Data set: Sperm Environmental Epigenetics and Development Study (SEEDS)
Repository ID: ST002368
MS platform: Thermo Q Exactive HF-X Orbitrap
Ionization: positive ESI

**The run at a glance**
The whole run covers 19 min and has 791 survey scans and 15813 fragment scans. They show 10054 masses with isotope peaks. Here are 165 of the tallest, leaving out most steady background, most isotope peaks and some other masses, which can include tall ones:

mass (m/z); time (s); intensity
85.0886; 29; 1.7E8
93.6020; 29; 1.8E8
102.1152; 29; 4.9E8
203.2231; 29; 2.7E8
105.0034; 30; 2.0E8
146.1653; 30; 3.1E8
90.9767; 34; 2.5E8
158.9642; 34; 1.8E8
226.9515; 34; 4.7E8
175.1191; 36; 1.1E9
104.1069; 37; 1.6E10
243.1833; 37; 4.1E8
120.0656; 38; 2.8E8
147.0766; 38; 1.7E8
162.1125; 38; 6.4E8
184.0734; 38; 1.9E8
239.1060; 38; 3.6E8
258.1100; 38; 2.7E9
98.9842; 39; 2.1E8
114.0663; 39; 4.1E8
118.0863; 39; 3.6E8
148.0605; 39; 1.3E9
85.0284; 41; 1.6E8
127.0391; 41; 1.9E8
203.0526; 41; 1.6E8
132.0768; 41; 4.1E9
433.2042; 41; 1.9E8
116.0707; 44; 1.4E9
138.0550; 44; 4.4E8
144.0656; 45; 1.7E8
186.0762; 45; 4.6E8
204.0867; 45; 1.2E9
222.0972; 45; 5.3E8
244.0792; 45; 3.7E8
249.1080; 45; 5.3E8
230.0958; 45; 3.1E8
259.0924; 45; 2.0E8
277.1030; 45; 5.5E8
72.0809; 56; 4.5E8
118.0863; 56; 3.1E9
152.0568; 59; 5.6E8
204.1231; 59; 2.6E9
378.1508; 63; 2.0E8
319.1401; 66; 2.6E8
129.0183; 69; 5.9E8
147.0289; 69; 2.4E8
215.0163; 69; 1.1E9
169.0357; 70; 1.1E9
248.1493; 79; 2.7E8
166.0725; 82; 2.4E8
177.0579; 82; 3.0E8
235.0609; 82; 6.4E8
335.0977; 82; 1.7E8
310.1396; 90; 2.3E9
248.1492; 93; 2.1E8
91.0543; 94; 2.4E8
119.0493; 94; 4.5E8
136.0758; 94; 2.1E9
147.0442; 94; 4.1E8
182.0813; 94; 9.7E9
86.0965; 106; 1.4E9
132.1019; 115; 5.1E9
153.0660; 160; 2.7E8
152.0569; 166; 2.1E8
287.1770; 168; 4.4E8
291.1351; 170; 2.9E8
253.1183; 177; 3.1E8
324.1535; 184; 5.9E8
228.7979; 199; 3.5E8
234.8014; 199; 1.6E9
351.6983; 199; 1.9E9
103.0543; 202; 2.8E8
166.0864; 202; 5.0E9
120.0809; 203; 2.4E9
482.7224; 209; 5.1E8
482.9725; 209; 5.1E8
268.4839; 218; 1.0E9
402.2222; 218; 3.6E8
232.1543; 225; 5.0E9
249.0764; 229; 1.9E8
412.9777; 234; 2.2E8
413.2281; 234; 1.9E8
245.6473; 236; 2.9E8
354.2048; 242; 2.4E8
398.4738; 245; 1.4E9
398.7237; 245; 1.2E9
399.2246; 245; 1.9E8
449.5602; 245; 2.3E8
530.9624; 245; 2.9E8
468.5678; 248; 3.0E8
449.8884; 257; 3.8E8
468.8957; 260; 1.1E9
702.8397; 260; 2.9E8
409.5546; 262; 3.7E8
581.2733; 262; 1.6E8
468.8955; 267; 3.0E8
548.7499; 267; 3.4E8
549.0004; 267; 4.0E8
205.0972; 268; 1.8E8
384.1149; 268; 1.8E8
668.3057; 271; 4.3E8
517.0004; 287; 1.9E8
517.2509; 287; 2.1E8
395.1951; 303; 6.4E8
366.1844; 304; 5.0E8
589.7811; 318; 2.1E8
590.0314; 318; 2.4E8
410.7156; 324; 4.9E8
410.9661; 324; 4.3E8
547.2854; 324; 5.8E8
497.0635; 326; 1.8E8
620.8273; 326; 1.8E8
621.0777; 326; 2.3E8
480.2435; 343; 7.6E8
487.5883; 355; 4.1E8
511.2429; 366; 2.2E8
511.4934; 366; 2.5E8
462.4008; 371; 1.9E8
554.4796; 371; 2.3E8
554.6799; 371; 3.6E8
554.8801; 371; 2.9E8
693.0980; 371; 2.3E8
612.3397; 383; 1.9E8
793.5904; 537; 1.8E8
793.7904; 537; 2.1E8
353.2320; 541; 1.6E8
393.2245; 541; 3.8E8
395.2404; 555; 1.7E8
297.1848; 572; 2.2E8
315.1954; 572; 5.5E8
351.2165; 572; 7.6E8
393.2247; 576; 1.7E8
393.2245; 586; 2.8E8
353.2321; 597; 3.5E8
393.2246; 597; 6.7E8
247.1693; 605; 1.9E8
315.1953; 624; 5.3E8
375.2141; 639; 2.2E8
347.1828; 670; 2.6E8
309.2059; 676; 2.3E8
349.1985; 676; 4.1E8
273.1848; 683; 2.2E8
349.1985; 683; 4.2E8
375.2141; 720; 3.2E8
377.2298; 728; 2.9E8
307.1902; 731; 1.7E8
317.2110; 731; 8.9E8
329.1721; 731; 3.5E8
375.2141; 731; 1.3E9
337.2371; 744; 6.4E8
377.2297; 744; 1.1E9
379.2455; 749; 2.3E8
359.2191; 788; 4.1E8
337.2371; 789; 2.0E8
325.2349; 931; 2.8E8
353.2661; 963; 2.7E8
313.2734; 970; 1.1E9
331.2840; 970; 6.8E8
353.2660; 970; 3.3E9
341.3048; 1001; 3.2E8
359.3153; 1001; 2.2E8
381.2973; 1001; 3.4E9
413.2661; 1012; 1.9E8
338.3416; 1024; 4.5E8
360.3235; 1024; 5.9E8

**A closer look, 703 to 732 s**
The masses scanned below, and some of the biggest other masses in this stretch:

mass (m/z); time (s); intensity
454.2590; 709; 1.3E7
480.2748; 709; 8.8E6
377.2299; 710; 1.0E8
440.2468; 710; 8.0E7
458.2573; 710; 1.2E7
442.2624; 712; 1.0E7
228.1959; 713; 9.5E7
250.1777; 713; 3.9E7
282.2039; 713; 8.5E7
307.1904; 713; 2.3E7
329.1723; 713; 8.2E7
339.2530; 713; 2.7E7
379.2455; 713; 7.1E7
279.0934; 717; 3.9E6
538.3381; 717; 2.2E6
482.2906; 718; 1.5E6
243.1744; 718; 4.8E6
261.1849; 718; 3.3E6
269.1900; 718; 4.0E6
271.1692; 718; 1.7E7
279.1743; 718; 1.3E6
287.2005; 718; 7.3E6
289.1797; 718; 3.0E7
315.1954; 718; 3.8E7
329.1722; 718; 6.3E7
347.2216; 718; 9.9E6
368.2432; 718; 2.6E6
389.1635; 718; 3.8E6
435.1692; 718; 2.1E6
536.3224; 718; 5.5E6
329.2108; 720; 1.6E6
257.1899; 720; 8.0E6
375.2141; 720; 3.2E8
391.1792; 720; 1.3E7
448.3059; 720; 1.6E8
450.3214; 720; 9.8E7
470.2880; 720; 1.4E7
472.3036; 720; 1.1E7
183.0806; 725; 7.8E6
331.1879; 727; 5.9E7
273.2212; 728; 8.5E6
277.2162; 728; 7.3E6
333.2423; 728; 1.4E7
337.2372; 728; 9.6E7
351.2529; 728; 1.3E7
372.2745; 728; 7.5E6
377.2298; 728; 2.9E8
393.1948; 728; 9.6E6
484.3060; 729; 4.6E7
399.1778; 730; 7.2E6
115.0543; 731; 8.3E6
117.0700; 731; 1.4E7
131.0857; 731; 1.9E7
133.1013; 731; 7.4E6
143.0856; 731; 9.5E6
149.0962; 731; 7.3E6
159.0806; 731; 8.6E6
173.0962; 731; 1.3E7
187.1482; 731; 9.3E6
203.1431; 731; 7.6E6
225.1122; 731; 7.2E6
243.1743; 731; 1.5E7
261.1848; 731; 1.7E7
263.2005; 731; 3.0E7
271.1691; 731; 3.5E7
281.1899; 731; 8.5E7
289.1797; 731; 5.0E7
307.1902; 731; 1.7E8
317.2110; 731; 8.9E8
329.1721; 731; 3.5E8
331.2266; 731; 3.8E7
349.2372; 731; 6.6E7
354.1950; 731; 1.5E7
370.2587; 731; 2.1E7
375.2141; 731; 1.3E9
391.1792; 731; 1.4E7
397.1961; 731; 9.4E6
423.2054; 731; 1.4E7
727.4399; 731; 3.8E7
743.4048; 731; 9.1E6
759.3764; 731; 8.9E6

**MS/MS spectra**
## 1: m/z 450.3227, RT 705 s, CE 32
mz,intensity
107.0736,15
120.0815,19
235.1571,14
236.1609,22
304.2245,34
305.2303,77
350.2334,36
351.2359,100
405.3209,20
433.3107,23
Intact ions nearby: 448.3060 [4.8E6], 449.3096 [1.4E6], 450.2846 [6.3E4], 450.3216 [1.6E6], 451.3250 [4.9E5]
Composition C26H44NO5+; not identified further. A better scan would help confirm this.

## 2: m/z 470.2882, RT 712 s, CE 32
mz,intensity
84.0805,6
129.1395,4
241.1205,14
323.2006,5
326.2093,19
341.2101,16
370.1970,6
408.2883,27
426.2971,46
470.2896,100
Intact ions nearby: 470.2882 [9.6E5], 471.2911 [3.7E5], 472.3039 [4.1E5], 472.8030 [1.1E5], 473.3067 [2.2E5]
Assigned product ions: 426.2971 C25H41NNaO3+, 408.2883 C25H39NNaO2+, 326.2093 C19H29NNaO2+. Best ion formula, uncertain: C26H41NNaO5+. (p = 0.57)

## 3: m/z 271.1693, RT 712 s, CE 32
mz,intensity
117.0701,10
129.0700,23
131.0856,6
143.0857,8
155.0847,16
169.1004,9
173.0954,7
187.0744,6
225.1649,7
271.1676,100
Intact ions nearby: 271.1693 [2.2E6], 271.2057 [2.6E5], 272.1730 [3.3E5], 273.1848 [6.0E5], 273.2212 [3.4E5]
Losses from the precursor: CH2O2 to 225.1649. Low-mass fragments fit 143.0857 C11H11+, 131.0856 C10H11+, 129.0700 C10H9+, 117.0701 C9H9+.

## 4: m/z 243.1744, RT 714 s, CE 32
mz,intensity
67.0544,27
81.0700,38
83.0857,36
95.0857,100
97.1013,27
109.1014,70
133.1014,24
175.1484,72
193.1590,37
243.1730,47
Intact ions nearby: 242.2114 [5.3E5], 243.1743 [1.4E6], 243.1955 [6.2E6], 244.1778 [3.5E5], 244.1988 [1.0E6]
Peaks explained: 193.1590 C13H21O+, 175.1484 C13H19+, 109.1014 C8H13+, 95.0857 C7H11+, 83.0857 C6H11+, 81.0700 C6H9+. Composition C17H23O+; not identified further. (p = 0.99)

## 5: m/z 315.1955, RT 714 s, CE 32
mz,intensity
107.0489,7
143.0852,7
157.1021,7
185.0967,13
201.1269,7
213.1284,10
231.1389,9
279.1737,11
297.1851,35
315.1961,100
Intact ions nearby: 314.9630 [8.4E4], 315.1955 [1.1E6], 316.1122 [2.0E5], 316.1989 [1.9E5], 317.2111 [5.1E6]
Assigned product ions: 297.1851 C20H25O2+, 279.1737 C20H23O+, 185.0967 C13H13O+. Composition C20H27O3+; not identified further. (p = 1.00)

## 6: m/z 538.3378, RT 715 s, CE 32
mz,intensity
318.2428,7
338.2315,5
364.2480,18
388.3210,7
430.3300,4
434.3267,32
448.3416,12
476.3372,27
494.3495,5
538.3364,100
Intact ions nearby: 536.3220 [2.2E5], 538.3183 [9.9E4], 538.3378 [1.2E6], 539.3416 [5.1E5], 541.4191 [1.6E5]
Level 4: C29H48NO8+.

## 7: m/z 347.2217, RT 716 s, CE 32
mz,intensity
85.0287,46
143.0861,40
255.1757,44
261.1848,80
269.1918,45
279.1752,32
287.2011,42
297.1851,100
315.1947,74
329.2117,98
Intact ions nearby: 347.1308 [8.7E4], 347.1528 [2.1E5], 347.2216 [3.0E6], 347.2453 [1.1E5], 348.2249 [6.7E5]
Assigned product ions: 329.2117 C21H29O3+, 297.1851 C20H25O2+, 287.2011 C19H27O2+, 261.1848 C17H25O2+, 143.0861 C11H11+, 85.0287 C4H5O2+. Composition C21H31O4+; not identified further. (p = 1.00)

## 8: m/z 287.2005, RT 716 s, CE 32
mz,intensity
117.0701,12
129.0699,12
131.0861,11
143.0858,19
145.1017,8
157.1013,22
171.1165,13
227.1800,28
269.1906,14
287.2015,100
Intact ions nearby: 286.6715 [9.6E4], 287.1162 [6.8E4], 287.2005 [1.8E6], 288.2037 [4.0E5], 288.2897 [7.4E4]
Appears at about the same time as scan 7, whose fragments include this mass, so it may be a piece formed before the scan. From this scan alone: Assigned ions: 227.1800 C17H23+, 157.1013 C12H13+, 143.0858 C11H11+. Composition C19H27O2+; not identified further. (p = 1.00)

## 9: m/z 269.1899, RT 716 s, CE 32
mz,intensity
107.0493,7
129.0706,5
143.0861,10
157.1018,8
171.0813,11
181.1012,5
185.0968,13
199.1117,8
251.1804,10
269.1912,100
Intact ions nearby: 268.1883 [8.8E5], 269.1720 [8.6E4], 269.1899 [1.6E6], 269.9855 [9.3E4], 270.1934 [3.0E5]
Assigned product ions: 185.0968 C13H13O+, 171.0813 C12H11O+. Composition C19H25O+; not identified further. (p = 1.00)

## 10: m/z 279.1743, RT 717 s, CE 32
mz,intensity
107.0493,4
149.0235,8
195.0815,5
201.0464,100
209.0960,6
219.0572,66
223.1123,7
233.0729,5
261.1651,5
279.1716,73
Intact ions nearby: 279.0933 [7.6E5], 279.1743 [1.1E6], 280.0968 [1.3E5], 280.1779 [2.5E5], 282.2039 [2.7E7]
Comes out with scan 7, which has this ion among its fragments, so it may be a piece broken off in the ion source. From this scan alone: Composition C20H23O+; not identified further. A better scan would help confirm this.

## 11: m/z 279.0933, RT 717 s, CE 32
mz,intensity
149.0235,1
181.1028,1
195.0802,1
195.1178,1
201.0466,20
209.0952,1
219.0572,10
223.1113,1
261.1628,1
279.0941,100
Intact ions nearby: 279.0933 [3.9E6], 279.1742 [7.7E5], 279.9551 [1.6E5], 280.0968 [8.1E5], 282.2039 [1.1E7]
[M+H]+ of C18H15OP; best candidate, uncertain: Triphenylphosphine oxide, O=P(c1ccccc1)(c1ccccc1)c1ccccc1. (p = 0.66). Likely class: Benzene and substituted derivatives.
Candidates for C18H15OP [M+H]+, with the chance of each: Triphenylphosphine oxide, O=P(c1ccccc1)(c1ccccc1)c1ccccc1 (66%) | not listed (34%)

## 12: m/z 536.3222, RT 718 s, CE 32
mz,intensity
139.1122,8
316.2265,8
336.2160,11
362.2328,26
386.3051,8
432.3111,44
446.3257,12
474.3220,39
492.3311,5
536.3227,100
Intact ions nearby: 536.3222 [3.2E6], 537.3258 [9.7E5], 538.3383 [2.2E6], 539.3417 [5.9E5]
Best ion formula, uncertain: C29H46NO8+. This ion alone may not settle the call. (p = 0.66)

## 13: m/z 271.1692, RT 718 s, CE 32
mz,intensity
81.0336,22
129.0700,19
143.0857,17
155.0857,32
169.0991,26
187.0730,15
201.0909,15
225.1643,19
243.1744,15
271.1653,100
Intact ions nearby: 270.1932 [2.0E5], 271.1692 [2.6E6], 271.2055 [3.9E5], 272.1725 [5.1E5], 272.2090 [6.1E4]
Losses from the precursor: CO to 243.1744, CH2O2 to 225.1643. Low-mass fragments fit 155.0857 C12H11+, 143.0857 C11H11+, 129.0700 C10H9+, 81.0336 C5H5O+.

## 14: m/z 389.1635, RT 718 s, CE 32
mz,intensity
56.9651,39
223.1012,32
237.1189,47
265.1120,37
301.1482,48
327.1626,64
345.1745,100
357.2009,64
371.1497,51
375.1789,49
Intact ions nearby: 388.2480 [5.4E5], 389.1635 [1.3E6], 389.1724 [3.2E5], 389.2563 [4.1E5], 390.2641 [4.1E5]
Losses from the precursor: CO2 to 345.1745. The spectrum may be mixed.

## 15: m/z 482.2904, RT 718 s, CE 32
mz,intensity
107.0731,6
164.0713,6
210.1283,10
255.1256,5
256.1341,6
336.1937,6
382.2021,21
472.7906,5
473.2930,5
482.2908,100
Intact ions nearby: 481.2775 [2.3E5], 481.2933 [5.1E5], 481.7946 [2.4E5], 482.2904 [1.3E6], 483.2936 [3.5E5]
Fragments: 382.2021 C23H28NO4+, 210.1283 C15H16N+. Composition C29H40NO5+; not identified further. (p = 0.98)

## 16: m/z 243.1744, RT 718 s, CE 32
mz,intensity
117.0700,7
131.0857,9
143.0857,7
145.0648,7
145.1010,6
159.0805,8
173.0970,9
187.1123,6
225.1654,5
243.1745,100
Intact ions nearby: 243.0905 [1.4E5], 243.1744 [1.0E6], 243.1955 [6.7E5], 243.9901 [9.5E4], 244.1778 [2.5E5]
Assigned product ions: 173.0970 C12H13O+, 159.0805 C11H11O+, 131.0857 C10H11+. Composition C17H23O+; not identified further. (p = 1.00)

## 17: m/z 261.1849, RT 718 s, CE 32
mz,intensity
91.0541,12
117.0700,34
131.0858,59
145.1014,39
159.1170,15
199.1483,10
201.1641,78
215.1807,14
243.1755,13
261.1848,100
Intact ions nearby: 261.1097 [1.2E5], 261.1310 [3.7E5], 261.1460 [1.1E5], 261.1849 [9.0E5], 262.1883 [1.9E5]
Peaks explained: 215.1807 C16H23+, 201.1641 C15H21+, 159.1170 C12H15+, 145.1014 C11H13+, 131.0858 C10H11+, 117.0700 C9H9+. Composition C17H25O2+; not identified further. (p = 0.99)

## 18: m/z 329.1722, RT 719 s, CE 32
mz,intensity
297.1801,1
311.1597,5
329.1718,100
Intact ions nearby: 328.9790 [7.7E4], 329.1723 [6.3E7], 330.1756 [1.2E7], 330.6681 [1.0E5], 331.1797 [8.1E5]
Best ion formula, uncertain: C18H26NaO4+. This ion alone may not settle the call.

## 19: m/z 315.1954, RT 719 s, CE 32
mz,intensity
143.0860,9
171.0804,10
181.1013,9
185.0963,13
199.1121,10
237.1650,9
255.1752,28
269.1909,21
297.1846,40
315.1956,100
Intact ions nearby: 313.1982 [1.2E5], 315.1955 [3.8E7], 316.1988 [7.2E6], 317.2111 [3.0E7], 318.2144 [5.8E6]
Fragments: 297.1846 C20H25O2+, 255.1752 C18H23O+. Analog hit: Prostaglandin E2 | CCCCCC(O)C=CC1C(O)CC(=O)C1CC=CCCCC(=O)O | [M+H-2H2O]+ | delta -2.0157 | -H2. Ion formula C20H27O3+. The formula is firmer than the structure.

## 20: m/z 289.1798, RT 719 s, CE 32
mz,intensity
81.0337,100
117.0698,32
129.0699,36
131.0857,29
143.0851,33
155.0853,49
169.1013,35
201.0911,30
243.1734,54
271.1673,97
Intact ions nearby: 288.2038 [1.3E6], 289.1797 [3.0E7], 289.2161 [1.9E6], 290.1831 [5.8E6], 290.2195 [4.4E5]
Assigned ions: 155.0853 C12H11+, 129.0699 C10H9+, 81.0337 C5H5O+. Composition C18H25O3+; not identified further. (p = 0.90)

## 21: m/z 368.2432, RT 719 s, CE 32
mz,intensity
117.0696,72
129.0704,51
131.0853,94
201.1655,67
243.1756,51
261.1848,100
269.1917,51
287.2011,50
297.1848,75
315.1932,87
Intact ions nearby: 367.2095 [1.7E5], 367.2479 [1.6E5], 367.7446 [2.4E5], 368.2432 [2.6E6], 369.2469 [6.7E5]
Assigned ions: 297.1848 C20H25O2+, 287.2011 C19H27O2+, 261.1848 C17H25O2+, 131.0853 C10H11+, 129.0704 C10H9+, 117.0696 C9H9+. Best ion formula, uncertain: C20H34NO5+. (p = 0.83)

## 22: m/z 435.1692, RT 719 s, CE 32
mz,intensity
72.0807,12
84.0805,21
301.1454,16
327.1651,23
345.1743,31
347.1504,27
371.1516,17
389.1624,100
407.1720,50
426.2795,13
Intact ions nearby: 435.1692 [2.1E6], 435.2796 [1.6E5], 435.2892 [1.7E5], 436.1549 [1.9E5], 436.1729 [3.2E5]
Low-mass fragments fit 84.0805 C5H10N+, 72.0807 C4H10N+. Commonly read as 84.0805 (lysine or pipecolate immonium), though other structures fit.

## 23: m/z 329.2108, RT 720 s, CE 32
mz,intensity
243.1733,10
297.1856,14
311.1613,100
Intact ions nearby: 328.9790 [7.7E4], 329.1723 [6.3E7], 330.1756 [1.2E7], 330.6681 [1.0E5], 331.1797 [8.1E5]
Composition C21H29O3+; not identified further. This ion alone may not settle the call. The spectrum may be mixed.

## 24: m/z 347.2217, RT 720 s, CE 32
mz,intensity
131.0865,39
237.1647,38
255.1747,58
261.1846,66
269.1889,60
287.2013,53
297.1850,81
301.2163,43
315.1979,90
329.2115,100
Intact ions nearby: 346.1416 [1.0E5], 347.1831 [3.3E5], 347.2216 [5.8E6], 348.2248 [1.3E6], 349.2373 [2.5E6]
Losses from the precursor: H2O to 329.2115, CH2O2 to 301.2163, C2H4O2 to 287.2013.

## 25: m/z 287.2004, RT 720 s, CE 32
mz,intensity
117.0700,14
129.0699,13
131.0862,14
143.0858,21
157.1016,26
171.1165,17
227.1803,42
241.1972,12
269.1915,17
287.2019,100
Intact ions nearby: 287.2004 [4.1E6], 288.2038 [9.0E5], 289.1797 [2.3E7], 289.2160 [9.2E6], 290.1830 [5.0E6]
Elutes with scan 7, whose fragments include this mass, so it may be a piece formed before the scan. Without that clue: Fragments: 227.1803 C17H23+, 171.1165 C13H15+, 157.1016 C12H13+, 143.0858 C11H11+, 131.0862 C10H11+, 117.0700 C9H9+. Composition C19H27O2+; not identified further. (p = 1.00)

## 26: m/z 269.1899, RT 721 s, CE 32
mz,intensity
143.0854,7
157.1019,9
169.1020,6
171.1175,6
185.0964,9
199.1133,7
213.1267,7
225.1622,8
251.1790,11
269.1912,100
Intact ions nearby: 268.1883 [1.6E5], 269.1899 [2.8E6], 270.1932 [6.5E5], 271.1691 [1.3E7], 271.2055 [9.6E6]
Assigned product ions: 251.1790 C19H23+, 185.0964 C13H13O+. Composition C19H25O+; not identified further. (p = 1.00)

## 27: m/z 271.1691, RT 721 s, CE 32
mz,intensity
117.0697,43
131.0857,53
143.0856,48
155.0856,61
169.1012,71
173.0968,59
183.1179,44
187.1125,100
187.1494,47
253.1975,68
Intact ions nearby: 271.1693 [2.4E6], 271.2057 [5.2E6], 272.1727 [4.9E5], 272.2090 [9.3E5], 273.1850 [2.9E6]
Peaks explained: 187.1125 C13H15O+, 169.1012 C13H13+, 155.0856 C12H11+. Best ion formula, uncertain: C18H23O2+. Possibly formed in the source. (p = 0.78) The spectrum may be mixed.

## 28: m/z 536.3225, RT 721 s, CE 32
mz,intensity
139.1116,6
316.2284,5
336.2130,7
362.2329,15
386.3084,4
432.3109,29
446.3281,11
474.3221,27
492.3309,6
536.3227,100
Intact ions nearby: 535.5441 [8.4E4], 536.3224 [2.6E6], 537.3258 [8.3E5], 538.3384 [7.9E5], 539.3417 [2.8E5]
Best ion formula, uncertain: C29H46NO8+. This ion alone may not settle the call. (p = 0.60)

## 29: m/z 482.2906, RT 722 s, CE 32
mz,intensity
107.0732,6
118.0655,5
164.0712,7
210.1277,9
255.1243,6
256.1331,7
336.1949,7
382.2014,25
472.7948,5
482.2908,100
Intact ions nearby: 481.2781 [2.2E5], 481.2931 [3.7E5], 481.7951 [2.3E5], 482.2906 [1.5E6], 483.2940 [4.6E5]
Assigned ions: 382.2014 C23H28NO4+, 210.1277 C15H16N+. Composition C29H40NO5+; not identified further. (p = 0.98)

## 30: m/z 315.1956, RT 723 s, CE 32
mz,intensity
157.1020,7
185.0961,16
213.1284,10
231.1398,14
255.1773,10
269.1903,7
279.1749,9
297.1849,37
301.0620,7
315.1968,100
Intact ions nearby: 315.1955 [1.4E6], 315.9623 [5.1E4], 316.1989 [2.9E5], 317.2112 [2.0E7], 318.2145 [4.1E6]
Assigned ions: 297.1849 C20H25O2+, 279.1749 C20H23O+, 213.1284 C15H17O+, 185.0961 C13H13O+. Composition C20H27O3+; not identified further. (p = 1.00).
Candidates for C20H28O4 [M+H-H2O]+, with the chance of each: PGB3 (LMFA03010141), CCC=CCC(O)C=CC1=C(CC=CCCCC(=O)O)C(=O)CC1 (15%) | not listed (85%)

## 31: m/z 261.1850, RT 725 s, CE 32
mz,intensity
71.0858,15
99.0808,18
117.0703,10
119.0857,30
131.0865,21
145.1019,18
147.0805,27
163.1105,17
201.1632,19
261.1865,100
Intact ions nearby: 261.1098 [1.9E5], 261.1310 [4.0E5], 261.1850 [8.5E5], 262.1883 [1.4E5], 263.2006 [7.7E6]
Assigned product ions: 201.1632 C15H21+, 147.0805 C10H11O+, 145.1019 C11H13+, 131.0865 C10H11+, 119.0857 C9H11+, 99.0808 C6H11O+. Composition C17H25O2+; not identified further. (p = 0.99)

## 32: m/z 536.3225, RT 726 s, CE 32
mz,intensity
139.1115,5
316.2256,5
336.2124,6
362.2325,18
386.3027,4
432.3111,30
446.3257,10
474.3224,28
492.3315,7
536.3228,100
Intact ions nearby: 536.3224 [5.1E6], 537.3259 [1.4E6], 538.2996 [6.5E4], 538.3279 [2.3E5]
Assigned ions: 474.3224 C28H44NO5+, 432.3111 C26H42NO4+. C29H46NO8+ fits the precursor's mass; [M+H]+ of C29H45NO8. Structure not assigned.

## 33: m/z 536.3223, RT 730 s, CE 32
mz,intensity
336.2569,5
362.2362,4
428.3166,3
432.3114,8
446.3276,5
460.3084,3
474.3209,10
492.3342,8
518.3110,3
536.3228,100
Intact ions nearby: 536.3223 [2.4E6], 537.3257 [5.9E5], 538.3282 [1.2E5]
Losses from the precursor: H2O to 518.3110, CO2 to 492.3342.

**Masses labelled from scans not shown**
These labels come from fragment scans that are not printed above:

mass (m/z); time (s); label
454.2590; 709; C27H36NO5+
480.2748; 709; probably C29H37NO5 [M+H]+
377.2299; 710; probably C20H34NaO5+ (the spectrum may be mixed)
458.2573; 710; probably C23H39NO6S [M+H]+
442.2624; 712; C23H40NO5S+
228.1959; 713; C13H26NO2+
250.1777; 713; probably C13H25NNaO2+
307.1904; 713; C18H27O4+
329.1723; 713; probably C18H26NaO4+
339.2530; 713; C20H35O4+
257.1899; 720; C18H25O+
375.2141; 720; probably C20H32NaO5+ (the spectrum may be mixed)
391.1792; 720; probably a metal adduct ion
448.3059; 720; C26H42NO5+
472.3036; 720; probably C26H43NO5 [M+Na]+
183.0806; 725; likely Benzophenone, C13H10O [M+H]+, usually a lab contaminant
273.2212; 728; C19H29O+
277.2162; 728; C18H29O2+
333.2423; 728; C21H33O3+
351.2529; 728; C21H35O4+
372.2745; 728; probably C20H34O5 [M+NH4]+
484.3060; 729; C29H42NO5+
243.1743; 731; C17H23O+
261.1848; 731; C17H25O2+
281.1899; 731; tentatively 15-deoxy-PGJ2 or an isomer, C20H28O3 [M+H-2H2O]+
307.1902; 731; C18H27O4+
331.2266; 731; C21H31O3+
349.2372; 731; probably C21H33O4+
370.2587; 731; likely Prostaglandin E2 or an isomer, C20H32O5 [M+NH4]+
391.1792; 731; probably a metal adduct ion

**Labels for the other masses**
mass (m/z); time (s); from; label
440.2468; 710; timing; probably [M+H-H2O]+ of the molecule that gives 458.2573 (C23H39NO6S)
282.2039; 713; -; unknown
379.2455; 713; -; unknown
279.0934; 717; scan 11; tentatively Triphenylphosphine oxide, C18H15OP [M+H]+, usually a lab contaminant
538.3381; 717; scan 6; C29H48NO8+
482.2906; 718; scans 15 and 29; C29H40NO5+
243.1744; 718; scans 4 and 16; C17H23O+
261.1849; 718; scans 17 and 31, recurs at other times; C17H25O2+ (perhaps background, or a peak's tail)
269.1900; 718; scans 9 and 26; C19H25O+
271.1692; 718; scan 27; tentatively C18H23O2+ (the spectrum may be mixed)
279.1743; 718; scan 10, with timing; C20H23O+, probably an in-source fragment of the molecule that gives 347.2216 (C21H31O4+)
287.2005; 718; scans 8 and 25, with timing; C19H27O2+, probably an in-source fragment of the molecule that gives 347.2216 (C21H31O4+)
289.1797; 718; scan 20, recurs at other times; C18H25O3+ (perhaps background, or a peak's tail)
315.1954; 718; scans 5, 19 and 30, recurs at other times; C20H27O3+ (perhaps background, or a peak's tail)
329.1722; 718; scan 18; tentatively C18H26NaO4+
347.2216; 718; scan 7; C21H31O4+
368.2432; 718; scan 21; tentatively C20H34NO5+
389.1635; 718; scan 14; unknown
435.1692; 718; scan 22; unknown
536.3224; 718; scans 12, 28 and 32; probably C29H45NO8 [M+H]+
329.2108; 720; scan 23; probably C21H29O3+ (the spectrum may be mixed)
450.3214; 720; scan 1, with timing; probably [M+H]+ of the molecule that gives 472.3036 (C26H43NO5)
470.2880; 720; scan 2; tentatively C26H41NNaO5+
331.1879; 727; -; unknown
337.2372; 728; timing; probably [M+H-H2O]+ of the molecule that gives 372.2745 (C20H34O5)
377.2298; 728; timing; probably [M+Na]+ of the molecule that gives 372.2745 (C20H34O5)
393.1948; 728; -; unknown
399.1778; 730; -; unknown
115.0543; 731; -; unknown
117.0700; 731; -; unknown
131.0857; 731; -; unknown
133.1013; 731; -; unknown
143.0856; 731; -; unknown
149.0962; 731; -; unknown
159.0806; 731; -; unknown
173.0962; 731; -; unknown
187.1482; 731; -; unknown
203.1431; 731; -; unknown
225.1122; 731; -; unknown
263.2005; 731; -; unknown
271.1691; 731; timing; probably [M+H-2H2O]+ of the molecule that gives 307.1902 (C18H26O4)
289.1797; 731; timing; probably [M+H-H2O]+ of the molecule that gives 307.1902 (C18H26O4)
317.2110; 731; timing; probably [M+H-2H2O]+ of the molecule that gives 370.2587 (likely Prostaglandin E2 or an isomer)
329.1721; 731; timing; probably [M+Na]+ of the molecule that gives 307.1902 (C18H26O4)
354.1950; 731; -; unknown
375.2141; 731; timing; probably [M+Na]+ of the molecule that gives 370.2587 (likely Prostaglandin E2 or an isomer)
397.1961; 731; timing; probably [M+2Na-H]+ of the molecule that gives 370.2587 (likely Prostaglandin E2 or an isomer)
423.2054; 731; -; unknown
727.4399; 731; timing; probably [2M+Na]+ of the molecule that gives 370.2587 (likely Prostaglandin E2 or an isomer)
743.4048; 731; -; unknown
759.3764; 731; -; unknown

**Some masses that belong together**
- At 710 s, 2 masses probably come from one molecule, C23H39NO6S: 458.2573 [M+H]+ and 440.2468 [M+H-H2O]+.
- At 720 s, 2 masses probably come from one molecule, C26H43NO5: 472.3036 [M+Na]+ and 450.3214 [M+H]+.
- At 728 s, 3 masses probably come from one molecule, C20H34O5: 372.2745 [M+NH4]+, 377.2298 [M+Na]+ and 337.2372 [M+H-H2O]+.
- At 731 s, 5 masses probably come from one molecule, likely Prostaglandin E2 or an isomer (C20H32O5): 370.2587 [M+NH4]+, 375.2141 [M+Na]+, 317.2110 [M+H-2H2O]+, 397.1961 [M+2Na-H]+ and 727.4399 [2M+Na]+.
- At 731 s, 4 masses probably come from one molecule, C18H26O4: 307.1902 [M+H]+, 329.1721 [M+Na]+, 289.1797 [M+H-H2O]+ and 271.1691 [M+H-2H2O]+.